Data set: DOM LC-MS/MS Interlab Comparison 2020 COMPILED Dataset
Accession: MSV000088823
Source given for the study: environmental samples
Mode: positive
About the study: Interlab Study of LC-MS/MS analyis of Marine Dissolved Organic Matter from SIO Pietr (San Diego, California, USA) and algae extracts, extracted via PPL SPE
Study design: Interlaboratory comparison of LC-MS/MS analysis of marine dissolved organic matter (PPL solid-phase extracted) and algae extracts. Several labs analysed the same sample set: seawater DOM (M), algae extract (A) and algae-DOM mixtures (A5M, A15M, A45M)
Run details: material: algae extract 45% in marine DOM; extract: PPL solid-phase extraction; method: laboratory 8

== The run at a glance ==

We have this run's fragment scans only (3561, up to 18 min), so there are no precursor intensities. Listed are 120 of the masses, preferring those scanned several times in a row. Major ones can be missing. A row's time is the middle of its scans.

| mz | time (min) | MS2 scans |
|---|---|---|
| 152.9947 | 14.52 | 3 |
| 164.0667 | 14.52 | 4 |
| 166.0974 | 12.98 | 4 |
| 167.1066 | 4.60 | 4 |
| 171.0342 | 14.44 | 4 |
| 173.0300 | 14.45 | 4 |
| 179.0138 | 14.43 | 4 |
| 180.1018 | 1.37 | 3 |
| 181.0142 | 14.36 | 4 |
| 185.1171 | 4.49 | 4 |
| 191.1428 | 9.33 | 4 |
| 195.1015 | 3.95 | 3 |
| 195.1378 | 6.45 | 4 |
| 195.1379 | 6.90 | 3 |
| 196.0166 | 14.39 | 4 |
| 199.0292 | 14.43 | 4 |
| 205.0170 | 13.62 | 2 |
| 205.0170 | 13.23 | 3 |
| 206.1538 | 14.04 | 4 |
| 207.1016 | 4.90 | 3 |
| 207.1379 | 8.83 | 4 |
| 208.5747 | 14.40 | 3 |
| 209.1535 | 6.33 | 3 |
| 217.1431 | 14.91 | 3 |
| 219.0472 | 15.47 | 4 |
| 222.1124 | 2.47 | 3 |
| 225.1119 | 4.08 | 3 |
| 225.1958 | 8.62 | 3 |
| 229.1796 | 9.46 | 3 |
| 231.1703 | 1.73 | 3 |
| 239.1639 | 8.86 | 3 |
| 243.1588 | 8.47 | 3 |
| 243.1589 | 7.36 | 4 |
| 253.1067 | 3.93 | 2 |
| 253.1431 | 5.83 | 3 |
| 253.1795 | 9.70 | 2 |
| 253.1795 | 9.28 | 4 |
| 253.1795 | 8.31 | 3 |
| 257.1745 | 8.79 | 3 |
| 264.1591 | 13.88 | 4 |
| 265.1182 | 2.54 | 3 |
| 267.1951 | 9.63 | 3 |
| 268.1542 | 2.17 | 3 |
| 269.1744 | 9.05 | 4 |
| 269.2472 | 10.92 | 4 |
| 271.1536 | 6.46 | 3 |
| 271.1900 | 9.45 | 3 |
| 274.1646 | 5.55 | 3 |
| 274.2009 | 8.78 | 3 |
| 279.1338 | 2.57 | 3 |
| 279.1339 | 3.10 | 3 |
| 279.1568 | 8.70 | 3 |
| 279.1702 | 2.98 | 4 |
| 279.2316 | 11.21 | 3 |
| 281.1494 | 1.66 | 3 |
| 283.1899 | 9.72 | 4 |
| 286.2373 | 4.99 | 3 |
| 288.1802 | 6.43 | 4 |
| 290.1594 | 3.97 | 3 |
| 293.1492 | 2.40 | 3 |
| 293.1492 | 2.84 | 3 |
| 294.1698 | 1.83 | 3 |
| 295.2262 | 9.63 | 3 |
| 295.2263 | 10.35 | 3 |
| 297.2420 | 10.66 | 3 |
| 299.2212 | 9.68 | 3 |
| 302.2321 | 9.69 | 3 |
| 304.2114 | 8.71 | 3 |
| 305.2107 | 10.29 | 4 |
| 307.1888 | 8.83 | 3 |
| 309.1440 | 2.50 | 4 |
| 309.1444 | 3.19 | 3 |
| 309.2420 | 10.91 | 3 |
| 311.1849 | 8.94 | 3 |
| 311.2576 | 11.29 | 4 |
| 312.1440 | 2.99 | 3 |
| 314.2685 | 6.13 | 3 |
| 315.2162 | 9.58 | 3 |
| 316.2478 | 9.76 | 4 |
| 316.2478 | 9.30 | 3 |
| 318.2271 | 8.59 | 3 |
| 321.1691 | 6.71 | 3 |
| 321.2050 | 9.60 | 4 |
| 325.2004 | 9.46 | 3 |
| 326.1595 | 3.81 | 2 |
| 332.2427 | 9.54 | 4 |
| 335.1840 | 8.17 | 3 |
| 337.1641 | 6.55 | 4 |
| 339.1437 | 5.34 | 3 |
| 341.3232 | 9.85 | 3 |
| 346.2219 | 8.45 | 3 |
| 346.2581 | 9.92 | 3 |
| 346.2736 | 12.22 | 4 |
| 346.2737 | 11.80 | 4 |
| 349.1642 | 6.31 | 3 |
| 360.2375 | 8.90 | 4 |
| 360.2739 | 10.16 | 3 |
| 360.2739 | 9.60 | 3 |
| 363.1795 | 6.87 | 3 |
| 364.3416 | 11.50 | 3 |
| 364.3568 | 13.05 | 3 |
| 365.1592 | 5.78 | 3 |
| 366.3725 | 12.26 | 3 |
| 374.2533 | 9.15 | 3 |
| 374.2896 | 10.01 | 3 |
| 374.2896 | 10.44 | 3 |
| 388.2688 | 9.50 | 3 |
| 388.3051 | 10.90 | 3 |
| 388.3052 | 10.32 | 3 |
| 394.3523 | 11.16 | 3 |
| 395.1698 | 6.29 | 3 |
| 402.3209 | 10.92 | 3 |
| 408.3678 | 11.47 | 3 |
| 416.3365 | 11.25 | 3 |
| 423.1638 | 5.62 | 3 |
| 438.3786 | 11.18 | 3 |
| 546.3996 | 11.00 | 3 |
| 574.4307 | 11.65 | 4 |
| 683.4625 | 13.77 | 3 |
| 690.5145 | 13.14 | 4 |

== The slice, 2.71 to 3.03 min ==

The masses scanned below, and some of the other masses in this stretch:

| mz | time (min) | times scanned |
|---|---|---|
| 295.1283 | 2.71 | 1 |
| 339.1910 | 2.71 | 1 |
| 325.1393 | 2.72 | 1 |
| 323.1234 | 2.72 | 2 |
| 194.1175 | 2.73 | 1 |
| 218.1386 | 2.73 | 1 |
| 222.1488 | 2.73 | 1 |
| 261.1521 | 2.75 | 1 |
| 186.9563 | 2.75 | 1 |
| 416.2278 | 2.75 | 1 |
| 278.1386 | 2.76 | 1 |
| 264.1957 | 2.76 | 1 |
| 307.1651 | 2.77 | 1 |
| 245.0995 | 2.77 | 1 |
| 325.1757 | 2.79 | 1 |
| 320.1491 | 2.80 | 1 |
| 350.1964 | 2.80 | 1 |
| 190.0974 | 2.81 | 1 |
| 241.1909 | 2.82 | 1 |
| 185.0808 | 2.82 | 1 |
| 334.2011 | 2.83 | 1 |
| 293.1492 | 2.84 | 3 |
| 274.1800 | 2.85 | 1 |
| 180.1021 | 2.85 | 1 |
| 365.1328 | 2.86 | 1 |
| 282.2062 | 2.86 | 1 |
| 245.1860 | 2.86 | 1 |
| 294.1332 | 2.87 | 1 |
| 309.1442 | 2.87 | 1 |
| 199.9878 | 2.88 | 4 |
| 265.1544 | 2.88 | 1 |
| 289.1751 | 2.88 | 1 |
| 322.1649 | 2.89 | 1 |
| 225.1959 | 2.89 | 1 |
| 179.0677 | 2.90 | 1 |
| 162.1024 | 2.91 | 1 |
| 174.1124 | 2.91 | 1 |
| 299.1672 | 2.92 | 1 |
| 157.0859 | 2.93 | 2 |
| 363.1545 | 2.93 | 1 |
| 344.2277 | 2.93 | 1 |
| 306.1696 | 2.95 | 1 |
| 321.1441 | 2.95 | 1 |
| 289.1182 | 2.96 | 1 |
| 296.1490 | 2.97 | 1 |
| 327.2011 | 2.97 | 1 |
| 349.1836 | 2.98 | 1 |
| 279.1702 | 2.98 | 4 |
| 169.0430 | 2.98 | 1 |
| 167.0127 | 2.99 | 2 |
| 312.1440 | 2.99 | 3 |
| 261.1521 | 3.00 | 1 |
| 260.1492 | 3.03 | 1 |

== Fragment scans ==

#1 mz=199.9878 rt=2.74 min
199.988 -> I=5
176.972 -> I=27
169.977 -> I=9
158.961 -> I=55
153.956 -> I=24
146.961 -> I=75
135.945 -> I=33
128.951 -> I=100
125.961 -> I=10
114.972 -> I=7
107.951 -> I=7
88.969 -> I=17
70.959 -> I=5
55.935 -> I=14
Reads as inorganic or metal-containing ion.

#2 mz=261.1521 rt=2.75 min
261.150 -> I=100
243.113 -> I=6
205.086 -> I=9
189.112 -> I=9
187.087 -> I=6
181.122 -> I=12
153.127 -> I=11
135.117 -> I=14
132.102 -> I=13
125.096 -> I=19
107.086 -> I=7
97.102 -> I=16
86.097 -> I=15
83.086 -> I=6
By mass alone: 153.127 C10H17O+, 132.102 C6H14NO2+, 125.096 C8H13O+, 97.102 C7H13+, 83.086 C6H11+. No confident formula. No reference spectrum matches.

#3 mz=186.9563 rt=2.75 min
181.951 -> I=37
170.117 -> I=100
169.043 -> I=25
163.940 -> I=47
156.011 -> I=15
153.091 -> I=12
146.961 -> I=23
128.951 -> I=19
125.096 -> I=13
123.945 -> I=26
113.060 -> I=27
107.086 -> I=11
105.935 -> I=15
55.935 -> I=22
Reads as inorganic or metal-containing ion.

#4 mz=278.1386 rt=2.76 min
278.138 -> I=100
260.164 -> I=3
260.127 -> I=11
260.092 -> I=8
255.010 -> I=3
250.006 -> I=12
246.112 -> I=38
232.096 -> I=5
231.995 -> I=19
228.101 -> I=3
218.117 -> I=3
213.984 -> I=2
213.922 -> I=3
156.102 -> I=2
Ion formula C15H20NO4+; adduct and structure open.

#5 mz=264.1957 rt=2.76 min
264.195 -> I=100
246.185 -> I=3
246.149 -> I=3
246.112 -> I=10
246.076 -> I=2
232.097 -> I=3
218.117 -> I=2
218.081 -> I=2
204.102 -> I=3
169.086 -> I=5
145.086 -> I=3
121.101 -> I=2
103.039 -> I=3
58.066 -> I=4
Best ion formula, uncertain: C16H26NO2+. This scan alone may not settle the call.

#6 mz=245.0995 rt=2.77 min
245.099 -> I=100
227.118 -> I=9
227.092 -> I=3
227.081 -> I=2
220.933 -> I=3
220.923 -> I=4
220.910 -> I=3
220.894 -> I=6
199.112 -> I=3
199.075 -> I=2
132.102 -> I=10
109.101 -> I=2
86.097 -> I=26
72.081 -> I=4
By mass alone: 86.097 C5H12N+. Possible markers: 86.097 (leucine or isoleucine immonium). No confident formula. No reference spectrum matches.

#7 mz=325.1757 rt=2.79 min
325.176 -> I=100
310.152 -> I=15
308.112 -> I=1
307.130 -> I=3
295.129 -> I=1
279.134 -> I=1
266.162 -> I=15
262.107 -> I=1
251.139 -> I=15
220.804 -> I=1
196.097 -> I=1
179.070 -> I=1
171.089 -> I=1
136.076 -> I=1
C16H25N2O5+; most likely C16H24N2O5 as [M+H]+. No structure assigned.
Peak formulas, by exact mass:
- 325.176: C16H25N2O5+ precursor
- 310.152: C15H22N2O5+•
- 295.129: C14H19N2O5+
- 279.134: C14H19N2O4+
- 266.162: C14H22N2O3+•
- 262.107: C14H16NO4+
- 251.139: C13H19N2O3+
- 196.097: C10H14NO3+
- 179.070: C10H11O3+
- 136.076: C8H10NO+
Ranked candidates for C16H24N2O5 [M+H]+:
- COC1=C(NC2=CCCCC2)CC(O)(CO)CC1=NCC(=O)O (in silico), p=15%
- none of these, p=85%

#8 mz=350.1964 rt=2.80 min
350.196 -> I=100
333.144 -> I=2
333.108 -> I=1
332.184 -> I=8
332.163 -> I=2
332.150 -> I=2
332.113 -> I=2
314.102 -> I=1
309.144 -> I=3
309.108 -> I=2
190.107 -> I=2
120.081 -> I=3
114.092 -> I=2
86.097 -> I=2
By mass alone: 120.081 C8H10N+, 114.092 C6H12NO+, 86.097 C5H12N+. Possible markers: 120.081 (phenylalanine immonium), 86.097 (leucine or isoleucine immonium). No confident formula. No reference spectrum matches.

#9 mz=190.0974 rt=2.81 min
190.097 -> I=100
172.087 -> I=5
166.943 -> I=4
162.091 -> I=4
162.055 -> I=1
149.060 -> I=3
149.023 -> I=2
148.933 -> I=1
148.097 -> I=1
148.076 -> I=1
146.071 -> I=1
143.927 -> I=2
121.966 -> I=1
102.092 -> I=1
Best ion formula, uncertain: C10H12N3O+.

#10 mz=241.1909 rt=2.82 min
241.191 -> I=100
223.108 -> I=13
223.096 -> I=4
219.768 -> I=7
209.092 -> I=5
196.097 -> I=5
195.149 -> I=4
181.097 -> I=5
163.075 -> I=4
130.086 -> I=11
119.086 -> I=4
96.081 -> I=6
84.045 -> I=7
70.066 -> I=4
Best ion formula, uncertain: C13H25N2O2+. Another ion of the same compound would help confirm this.

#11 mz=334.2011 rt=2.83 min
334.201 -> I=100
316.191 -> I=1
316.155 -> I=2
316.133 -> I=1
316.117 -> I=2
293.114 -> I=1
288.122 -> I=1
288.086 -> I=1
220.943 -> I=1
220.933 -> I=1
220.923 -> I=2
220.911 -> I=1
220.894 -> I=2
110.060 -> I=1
Best ion formula, uncertain: C19H28NO4+. This scan alone may not settle the call.

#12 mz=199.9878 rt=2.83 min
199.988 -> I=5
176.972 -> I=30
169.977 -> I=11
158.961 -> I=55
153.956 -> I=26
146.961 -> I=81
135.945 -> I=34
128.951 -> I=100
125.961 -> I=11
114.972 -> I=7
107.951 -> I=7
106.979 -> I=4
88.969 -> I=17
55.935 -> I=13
Reads as inorganic or metal-containing ion.

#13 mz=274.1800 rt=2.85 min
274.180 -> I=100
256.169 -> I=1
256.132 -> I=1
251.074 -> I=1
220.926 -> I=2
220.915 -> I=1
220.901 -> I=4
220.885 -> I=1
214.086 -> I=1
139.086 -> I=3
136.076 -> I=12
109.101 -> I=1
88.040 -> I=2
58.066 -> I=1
Best ion formula, uncertain: C17H24NO2+.
Peak formulas, by exact mass:
- 274.180: C17H24NO2+ precursor
- 136.076: C8H10NO+
- 109.101: C8H13+
- 88.040: C3H6NO2+
- 58.066: C3H8N+

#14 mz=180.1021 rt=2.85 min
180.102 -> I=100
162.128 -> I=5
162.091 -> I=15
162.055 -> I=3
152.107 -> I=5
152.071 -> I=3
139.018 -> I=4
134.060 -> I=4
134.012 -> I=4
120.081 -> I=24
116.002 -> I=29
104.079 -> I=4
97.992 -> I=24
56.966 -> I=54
C10H14NO2+; most likely C10H13NO2 as [M+H]+. No structure assigned.

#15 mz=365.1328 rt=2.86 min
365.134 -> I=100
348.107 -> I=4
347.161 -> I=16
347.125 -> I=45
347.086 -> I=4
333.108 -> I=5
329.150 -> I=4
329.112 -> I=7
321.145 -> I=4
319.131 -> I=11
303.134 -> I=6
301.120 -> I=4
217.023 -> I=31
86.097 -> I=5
Best ion formula, uncertain: C17H21N2O7+.
Peak formulas, by exact mass:
- 365.134: C17H21N2O7+ precursor
- 347.125: C17H19N2O6+
- 333.108: C16H17N2O6+
- 321.145: C16H21N2O5+
- 303.134: C16H19N2O4+
- 217.023: C7H7NO7+•
- 86.097: C5H12N+

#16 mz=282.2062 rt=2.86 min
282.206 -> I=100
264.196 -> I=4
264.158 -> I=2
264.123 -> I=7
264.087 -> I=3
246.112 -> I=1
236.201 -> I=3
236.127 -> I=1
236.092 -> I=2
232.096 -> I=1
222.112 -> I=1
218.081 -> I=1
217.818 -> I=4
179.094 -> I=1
Best ion formula, uncertain: C16H28NO3+. Another ion of the same compound would help confirm this.

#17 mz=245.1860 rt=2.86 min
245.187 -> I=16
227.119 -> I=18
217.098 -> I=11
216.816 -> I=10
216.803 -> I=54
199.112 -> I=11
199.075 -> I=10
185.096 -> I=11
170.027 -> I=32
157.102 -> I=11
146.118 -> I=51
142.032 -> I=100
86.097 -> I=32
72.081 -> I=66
Ion formula C12H25N2O3+; adduct and structure open. This scan alone may not settle the call.

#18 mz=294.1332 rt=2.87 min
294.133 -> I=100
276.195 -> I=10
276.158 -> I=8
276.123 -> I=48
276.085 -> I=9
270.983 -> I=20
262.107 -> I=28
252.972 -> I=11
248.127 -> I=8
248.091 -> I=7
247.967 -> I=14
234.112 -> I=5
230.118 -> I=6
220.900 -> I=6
Ion formula C15H20NO5+; adduct and structure open.

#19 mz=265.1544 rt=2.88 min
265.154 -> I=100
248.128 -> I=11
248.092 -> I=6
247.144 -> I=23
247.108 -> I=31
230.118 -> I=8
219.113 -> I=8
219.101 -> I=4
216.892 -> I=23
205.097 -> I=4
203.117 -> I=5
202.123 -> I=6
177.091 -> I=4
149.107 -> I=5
Best ion formula, uncertain: C14H21N2O3+.
Peak formulas, by exact mass:
- 265.154: C14H21N2O3+ precursor
- 248.128: C14H18NO3+
- 247.144: C14H19N2O2+
- 230.118: C14H16NO2+
- 219.113: C12H15N2O2+
- 219.101: C13H15O3+
- 205.097: C11H13N2O2+
- 203.117: C12H15N2O+
- 202.123: C13H16NO+
- 177.091: C11H13O2+
- 149.107: C9H13N2+

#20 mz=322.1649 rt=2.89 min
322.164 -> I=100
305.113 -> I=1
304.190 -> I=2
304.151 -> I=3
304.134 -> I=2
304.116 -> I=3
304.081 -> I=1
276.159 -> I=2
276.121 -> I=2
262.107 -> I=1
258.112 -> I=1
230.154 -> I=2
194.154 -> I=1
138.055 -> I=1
Best ion formula, uncertain: C17H24NO5+. This scan alone may not settle the call.

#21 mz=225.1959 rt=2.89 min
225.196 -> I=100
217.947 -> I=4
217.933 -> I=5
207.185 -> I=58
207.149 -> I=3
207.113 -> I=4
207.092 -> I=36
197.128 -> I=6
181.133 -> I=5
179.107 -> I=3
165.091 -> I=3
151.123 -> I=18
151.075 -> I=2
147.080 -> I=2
Best ion formula, uncertain: C13H25N2O+. This spectrum alone may not be enough to confirm it.
Peak formulas, by exact mass:
- 225.196: C13H25N2O+ precursor
- 207.185: C13H23N2+
- 181.133: C10H17N2O+
- 151.123: C9H15N2+

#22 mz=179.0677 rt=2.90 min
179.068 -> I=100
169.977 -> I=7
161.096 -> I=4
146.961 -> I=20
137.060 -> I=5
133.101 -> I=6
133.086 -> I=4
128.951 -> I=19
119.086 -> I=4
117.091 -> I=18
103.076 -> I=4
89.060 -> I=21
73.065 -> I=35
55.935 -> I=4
Best ion formula, uncertain: C8H12NaO3+. This scan alone may not settle the call.

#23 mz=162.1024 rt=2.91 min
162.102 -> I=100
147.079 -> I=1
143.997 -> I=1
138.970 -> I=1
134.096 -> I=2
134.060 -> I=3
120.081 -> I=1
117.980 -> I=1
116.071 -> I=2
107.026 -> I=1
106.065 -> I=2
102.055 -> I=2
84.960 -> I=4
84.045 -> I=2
By mass alone: 134.096 C9H12N+, 120.081 C8H10N+, 106.065 C7H8N+. Possible markers: 120.081 (phenylalanine immonium). No confident formula. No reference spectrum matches.

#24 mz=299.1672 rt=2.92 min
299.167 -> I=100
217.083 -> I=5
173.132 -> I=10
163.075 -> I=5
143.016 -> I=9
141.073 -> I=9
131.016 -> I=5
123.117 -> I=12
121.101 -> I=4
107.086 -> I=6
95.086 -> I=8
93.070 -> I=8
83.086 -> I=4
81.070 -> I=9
Best ion formula, uncertain: C16H27O3S+. This scan alone may not settle the call.
Peak formulas, by exact mass:
- 299.167: C16H27O3S+ precursor
- 173.132: C13H17+
- 163.075: C10H11O2+
- 143.016: C6H7O2S+
- 141.073: C8H13S+
- 131.016: C5H7O2S+
- 123.117: C9H15+
- 121.101: C9H13+
- 107.086: C8H11+
- 95.086: C7H11+
- 93.070: C7H9+
- 83.086: C6H11+
- 81.070: C6H9+

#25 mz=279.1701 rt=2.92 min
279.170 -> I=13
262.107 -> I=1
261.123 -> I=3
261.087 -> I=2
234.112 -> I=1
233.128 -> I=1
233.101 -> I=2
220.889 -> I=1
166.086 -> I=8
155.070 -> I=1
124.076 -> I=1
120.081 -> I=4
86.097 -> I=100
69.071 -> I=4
[M+H]+ of C15H22N2O3; a weak lead is H-Leu-Phe-OH, CC(C)CC(N)C(=O)NC(Cc1ccccc1)C(=O)O or something close to it. Class: Carboxylic acids and derivatives.
Peak formulas, by exact mass:
- 279.170: C15H23N2O3+ precursor
- 166.086: C9H12NO2+
- 120.081: C8H10N+
- 86.097: C5H12N+
- 69.071: C5H9+
Ranked candidates for C15H22N2O3 [M+H]+:
- H-Leu-Phe-OH, CC(C)CC(N)C(=O)NC(Cc1ccccc1)C(=O)O, p=18%
- H-Ile-Phe, CCC(C)C(N)C(=O)NC(Cc1ccccc1)C(=O)O, p=7%
- none of these, p=75%

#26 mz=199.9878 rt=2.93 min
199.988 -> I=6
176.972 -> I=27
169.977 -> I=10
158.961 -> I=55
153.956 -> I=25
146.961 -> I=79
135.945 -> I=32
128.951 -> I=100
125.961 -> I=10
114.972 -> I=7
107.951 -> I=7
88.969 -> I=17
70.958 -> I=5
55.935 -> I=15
Reads as inorganic or metal-containing ion.

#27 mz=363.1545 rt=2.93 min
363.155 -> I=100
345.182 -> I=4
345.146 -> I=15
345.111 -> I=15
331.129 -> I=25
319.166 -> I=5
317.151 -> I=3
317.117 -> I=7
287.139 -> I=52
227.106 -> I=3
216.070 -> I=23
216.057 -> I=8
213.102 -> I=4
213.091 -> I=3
C18H23N2O6+; most likely C18H22N2O6 as [M+H]+. No structure assigned. This scan alone may not settle the call.
Peak formulas, by exact mass:
- 363.155: C18H23N2O6+ precursor
- 331.129: C17H19N2O5+
- 319.166: C17H23N2O4+
- 317.151: C17H21N2O4+
- 287.139: C16H19N2O3+
- 227.106: C15H15O2+
- 213.102: C13H13N2O+
- 213.091: C14H13O2+

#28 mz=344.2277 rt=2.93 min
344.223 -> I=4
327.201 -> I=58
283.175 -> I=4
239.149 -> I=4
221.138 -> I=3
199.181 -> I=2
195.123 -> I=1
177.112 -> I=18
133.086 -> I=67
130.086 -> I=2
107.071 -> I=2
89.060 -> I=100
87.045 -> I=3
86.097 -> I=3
heptaethylene glycol, OCCOCCOCCOCCOCCOCCOCCO; C14H30O8, [M+NH4]+. No standard was run.
Peak formulas, by exact mass:
- 327.201: C14H31O8+
- 283.175: C12H27O7+ (*OCCOCCOCCOCCOCCOCCO)
- 177.112: C8H17O4+ (*CCOCCOCCOCCO)
- 133.086: C6H13O3+ (*CCOCCOCCO)
- 89.060: C4H9O2+ (*CCOCCO)
Ranked candidates for C14H30O8 [M+NH4]+:
- heptaethylene glycol, OCCOCCOCCOCCOCCOCCOCCO, p=96%
- none of these, p=4%

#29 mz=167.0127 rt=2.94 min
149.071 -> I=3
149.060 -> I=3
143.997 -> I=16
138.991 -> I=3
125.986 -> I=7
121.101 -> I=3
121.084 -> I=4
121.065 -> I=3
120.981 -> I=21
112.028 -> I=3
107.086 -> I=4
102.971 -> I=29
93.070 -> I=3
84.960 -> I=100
Reads as inorganic or metal-containing ion.

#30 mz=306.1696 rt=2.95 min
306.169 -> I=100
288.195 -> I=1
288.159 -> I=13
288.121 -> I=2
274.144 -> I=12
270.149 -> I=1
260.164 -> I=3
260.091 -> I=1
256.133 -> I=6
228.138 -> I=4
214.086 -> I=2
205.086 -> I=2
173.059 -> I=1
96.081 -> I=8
C17H24NO4+; most likely C17H23NO4 as [M+H]+. No structure assigned.
Peak formulas, by exact mass:
- 306.169: C17H24NO4+ precursor
- 288.159: C17H22NO3+
- 274.144: C16H20NO3+
- 270.149: C17H20NO2+
- 260.164: C16H22NO2+
- 256.133: C16H18NO2+
- 228.138: C15H18NO+
- 205.086: C12H13O3+
- 173.059: C11H9O2+
- 96.081: C6H10N+

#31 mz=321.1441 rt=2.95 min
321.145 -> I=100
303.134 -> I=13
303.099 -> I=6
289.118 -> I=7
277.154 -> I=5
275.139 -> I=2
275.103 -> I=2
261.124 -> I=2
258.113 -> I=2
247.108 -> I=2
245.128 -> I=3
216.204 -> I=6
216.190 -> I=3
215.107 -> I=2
Best ion formula, uncertain: C16H21N2O5+.
Peak formulas, by exact mass:
- 321.145: C16H21N2O5+ precursor
- 303.134: C16H19N2O4+
- 289.118: C15H17N2O4+
- 277.154: C15H21N2O3+
- 275.139: C15H19N2O3+
- 275.103: C14H15N2O4+
- 261.124: C14H17N2O3+
- 258.113: C15H16NO3+
- 247.108: C13H15N2O3+
- 245.128: C14H17N2O2+
- 215.107: C14H15O2+

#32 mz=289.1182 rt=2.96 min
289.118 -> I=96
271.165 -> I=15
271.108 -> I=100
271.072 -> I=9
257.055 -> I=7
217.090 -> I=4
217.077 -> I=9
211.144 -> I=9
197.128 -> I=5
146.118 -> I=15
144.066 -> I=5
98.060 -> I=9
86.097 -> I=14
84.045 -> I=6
Best ion formula, uncertain: C15H17N2O4+.
Peak formulas, by exact mass:
- 289.118: C15H17N2O4+ precursor
- 271.108: C15H15N2O3+
- 217.077: C15H9N2+
- 144.066: C6H10NO3+
- 98.060: C5H8NO+
- 86.097: C5H12N+
- 84.045: C4H6NO+

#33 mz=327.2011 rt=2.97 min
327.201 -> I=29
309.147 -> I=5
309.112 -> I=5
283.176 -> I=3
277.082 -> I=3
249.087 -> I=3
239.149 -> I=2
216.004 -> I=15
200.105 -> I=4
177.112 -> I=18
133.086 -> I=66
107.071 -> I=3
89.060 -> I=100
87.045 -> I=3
Comes out with scan 28, and the two masses fit one molecule, C14H30O8, as [M+NH4]+ there and [M+H]+ here. [M+H]+ of C14H30O8; a weak lead is heptaethylene glycol, OCCOCCOCCOCCOCCOCCOCCO or something close to it.
Peak formulas, by exact mass:
- 327.201: C14H31O8+ precursor
- 177.112: C8H17O4+
- 133.086: C6H13O3+
- 89.060: C4H9O2+
Ranked candidates for C14H30O8 [M+H]+:
- heptaethylene glycol, OCCOCCOCCOCCOCCOCCOCCO, p=13%
- none of these, p=87%

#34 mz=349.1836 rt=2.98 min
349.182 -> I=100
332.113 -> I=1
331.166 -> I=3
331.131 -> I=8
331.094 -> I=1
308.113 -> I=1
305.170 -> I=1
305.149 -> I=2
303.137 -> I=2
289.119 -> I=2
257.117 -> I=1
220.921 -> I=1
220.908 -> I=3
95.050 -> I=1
Comes out with scan 28, and the two masses fit one molecule, C14H30O8, as [M+NH4]+ there and [M+Na]+ here. That would make the ion C14H30NaO8+.

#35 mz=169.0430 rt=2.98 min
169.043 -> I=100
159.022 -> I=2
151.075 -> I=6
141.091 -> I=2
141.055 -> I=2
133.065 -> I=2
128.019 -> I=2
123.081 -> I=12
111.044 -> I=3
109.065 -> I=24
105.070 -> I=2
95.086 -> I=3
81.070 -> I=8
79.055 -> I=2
By mass alone: 109.065 C7H9O+, 105.070 C8H9+, 81.070 C6H9+. No confident formula. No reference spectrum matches.

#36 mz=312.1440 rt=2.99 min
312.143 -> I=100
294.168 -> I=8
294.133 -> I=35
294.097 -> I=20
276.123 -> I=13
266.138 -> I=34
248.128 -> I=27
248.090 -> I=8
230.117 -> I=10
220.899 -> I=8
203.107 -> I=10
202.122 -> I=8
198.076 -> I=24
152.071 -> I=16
C15H22NO6+; most likely C15H21NO6 as [M+H]+. No structure assigned. Class: Carboxylic acids and derivatives.
Peak formulas, by exact mass:
- 312.143: C15H22NO6+ precursor
- 276.123: C15H18NO4+
- 266.138: C14H20NO4+
- 248.128: C14H18NO3+
- 230.117: C14H16NO2+
- 203.107: C13H15O2+
- 202.122: C13H16NO+
- 198.076: C9H12NO4+
- 152.071: C8H10NO2+
Ranked candidates for C15H21NO6 [M+H]+:
- Domoic acid, CC(=CC=CC(C)C(=O)O)C1CNC(C(=O)O)C1CC(=O)O, p=38%
- none of these, p=62%

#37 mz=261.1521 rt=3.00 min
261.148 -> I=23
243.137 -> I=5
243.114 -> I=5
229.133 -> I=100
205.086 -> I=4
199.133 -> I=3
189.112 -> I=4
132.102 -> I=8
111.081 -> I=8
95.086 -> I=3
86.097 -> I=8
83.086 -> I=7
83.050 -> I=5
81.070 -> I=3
Best ion formula, uncertain: C12H22NO5+. The selected precursor is its M+1 isotope peak.

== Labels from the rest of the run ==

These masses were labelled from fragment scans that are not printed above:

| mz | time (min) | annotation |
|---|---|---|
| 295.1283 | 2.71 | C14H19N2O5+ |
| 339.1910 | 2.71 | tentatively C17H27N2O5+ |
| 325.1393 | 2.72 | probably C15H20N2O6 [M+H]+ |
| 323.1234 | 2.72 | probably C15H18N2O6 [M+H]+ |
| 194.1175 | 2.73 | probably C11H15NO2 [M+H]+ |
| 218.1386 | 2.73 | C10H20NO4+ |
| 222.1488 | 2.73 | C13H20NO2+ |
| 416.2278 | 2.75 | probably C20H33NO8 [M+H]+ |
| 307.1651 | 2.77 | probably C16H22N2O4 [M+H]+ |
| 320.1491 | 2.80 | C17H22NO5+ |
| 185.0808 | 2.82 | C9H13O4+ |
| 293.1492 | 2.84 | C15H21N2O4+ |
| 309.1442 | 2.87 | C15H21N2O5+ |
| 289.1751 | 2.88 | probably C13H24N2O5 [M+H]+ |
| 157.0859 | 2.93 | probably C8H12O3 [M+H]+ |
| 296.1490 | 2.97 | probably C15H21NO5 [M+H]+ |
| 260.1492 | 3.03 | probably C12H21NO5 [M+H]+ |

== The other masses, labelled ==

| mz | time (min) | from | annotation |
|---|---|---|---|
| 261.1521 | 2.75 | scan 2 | unassigned |
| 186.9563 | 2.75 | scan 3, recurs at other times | probably an inorganic or metal-containing ion (perhaps background, or a peak's tail) |
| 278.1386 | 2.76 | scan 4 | probably C15H20NO4+ |
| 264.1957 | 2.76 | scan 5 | tentatively C16H26NO2+ |
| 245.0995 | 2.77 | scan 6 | unassigned |
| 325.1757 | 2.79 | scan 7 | probably C16H24N2O5 [M+H]+ |
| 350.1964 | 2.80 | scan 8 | unassigned |
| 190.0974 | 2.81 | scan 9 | tentatively C10H12N3O+ |
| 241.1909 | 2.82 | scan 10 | tentatively C13H25N2O2+ |
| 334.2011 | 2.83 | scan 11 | tentatively C19H28NO4+ |
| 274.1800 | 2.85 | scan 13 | tentatively C17H24NO2+ |
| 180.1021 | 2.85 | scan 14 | probably C10H13NO2 [M+H]+ |
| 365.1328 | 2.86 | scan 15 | tentatively C17H21N2O7+ |
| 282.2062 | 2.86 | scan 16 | tentatively C16H28NO3+ |
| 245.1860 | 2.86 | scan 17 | probably C12H25N2O3+ |
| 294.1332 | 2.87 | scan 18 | probably C15H20NO5+ |
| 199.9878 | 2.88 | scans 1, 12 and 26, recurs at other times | probably an inorganic or metal-containing ion (perhaps background, or a peak's tail) |
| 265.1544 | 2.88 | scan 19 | tentatively C14H21N2O3+ |
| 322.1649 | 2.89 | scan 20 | tentatively C17H24NO5+ |
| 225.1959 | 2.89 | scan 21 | tentatively C13H25N2O+ |
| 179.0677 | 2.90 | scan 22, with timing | probably [M+Na]+ of the molecule that gives 157.0859 (C8H12O3) |
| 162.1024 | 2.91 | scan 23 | unassigned |
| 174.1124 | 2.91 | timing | probably [M+NH4]+ of the molecule that gives 157.0859 (C8H12O3) |
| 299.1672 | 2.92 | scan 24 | tentatively C16H27O3S+ |
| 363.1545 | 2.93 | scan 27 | probably C18H22N2O6 [M+H]+ |
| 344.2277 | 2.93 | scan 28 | heptaethylene glycol, C14H30O8 [M+NH4]+, usually a lab contaminant |
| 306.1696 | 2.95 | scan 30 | probably C17H23NO4 [M+H]+ |
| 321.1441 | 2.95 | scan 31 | tentatively C16H21N2O5+ |
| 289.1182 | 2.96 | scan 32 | tentatively C15H17N2O4+ |
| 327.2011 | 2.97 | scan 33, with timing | probably [M+H]+ of the molecule that gives 344.2277 (heptaethylene glycol), usually a lab contaminant |
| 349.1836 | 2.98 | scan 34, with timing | probably [M+Na]+ of the molecule that gives 344.2277 (heptaethylene glycol), usually a lab contaminant |
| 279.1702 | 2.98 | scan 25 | tentatively H-Leu-Phe-OH or an isomer, C15H22N2O3 [M+H]+ |
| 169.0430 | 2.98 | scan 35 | unassigned |
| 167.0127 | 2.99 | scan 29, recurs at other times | probably an inorganic or metal-containing ion (perhaps background, or a peak's tail) |
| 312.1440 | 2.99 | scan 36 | probably C15H21NO6 [M+H]+ |
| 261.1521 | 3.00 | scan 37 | perhaps an isotope peak of C12H22NO5+ |

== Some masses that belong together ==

- At 2.93 min, 3 masses probably come from one molecule, C8H12O3: 157.0859 [M+H]+, 179.0677 [M+Na]+ and 174.1124 [M+NH4]+.
- At 2.93 min, 3 masses probably come from one molecule, heptaethylene glycol (C14H30O8), usually a lab contaminant: 344.2277 [M+NH4]+, 327.2011 [M+H]+ and 349.1836 [M+Na]+.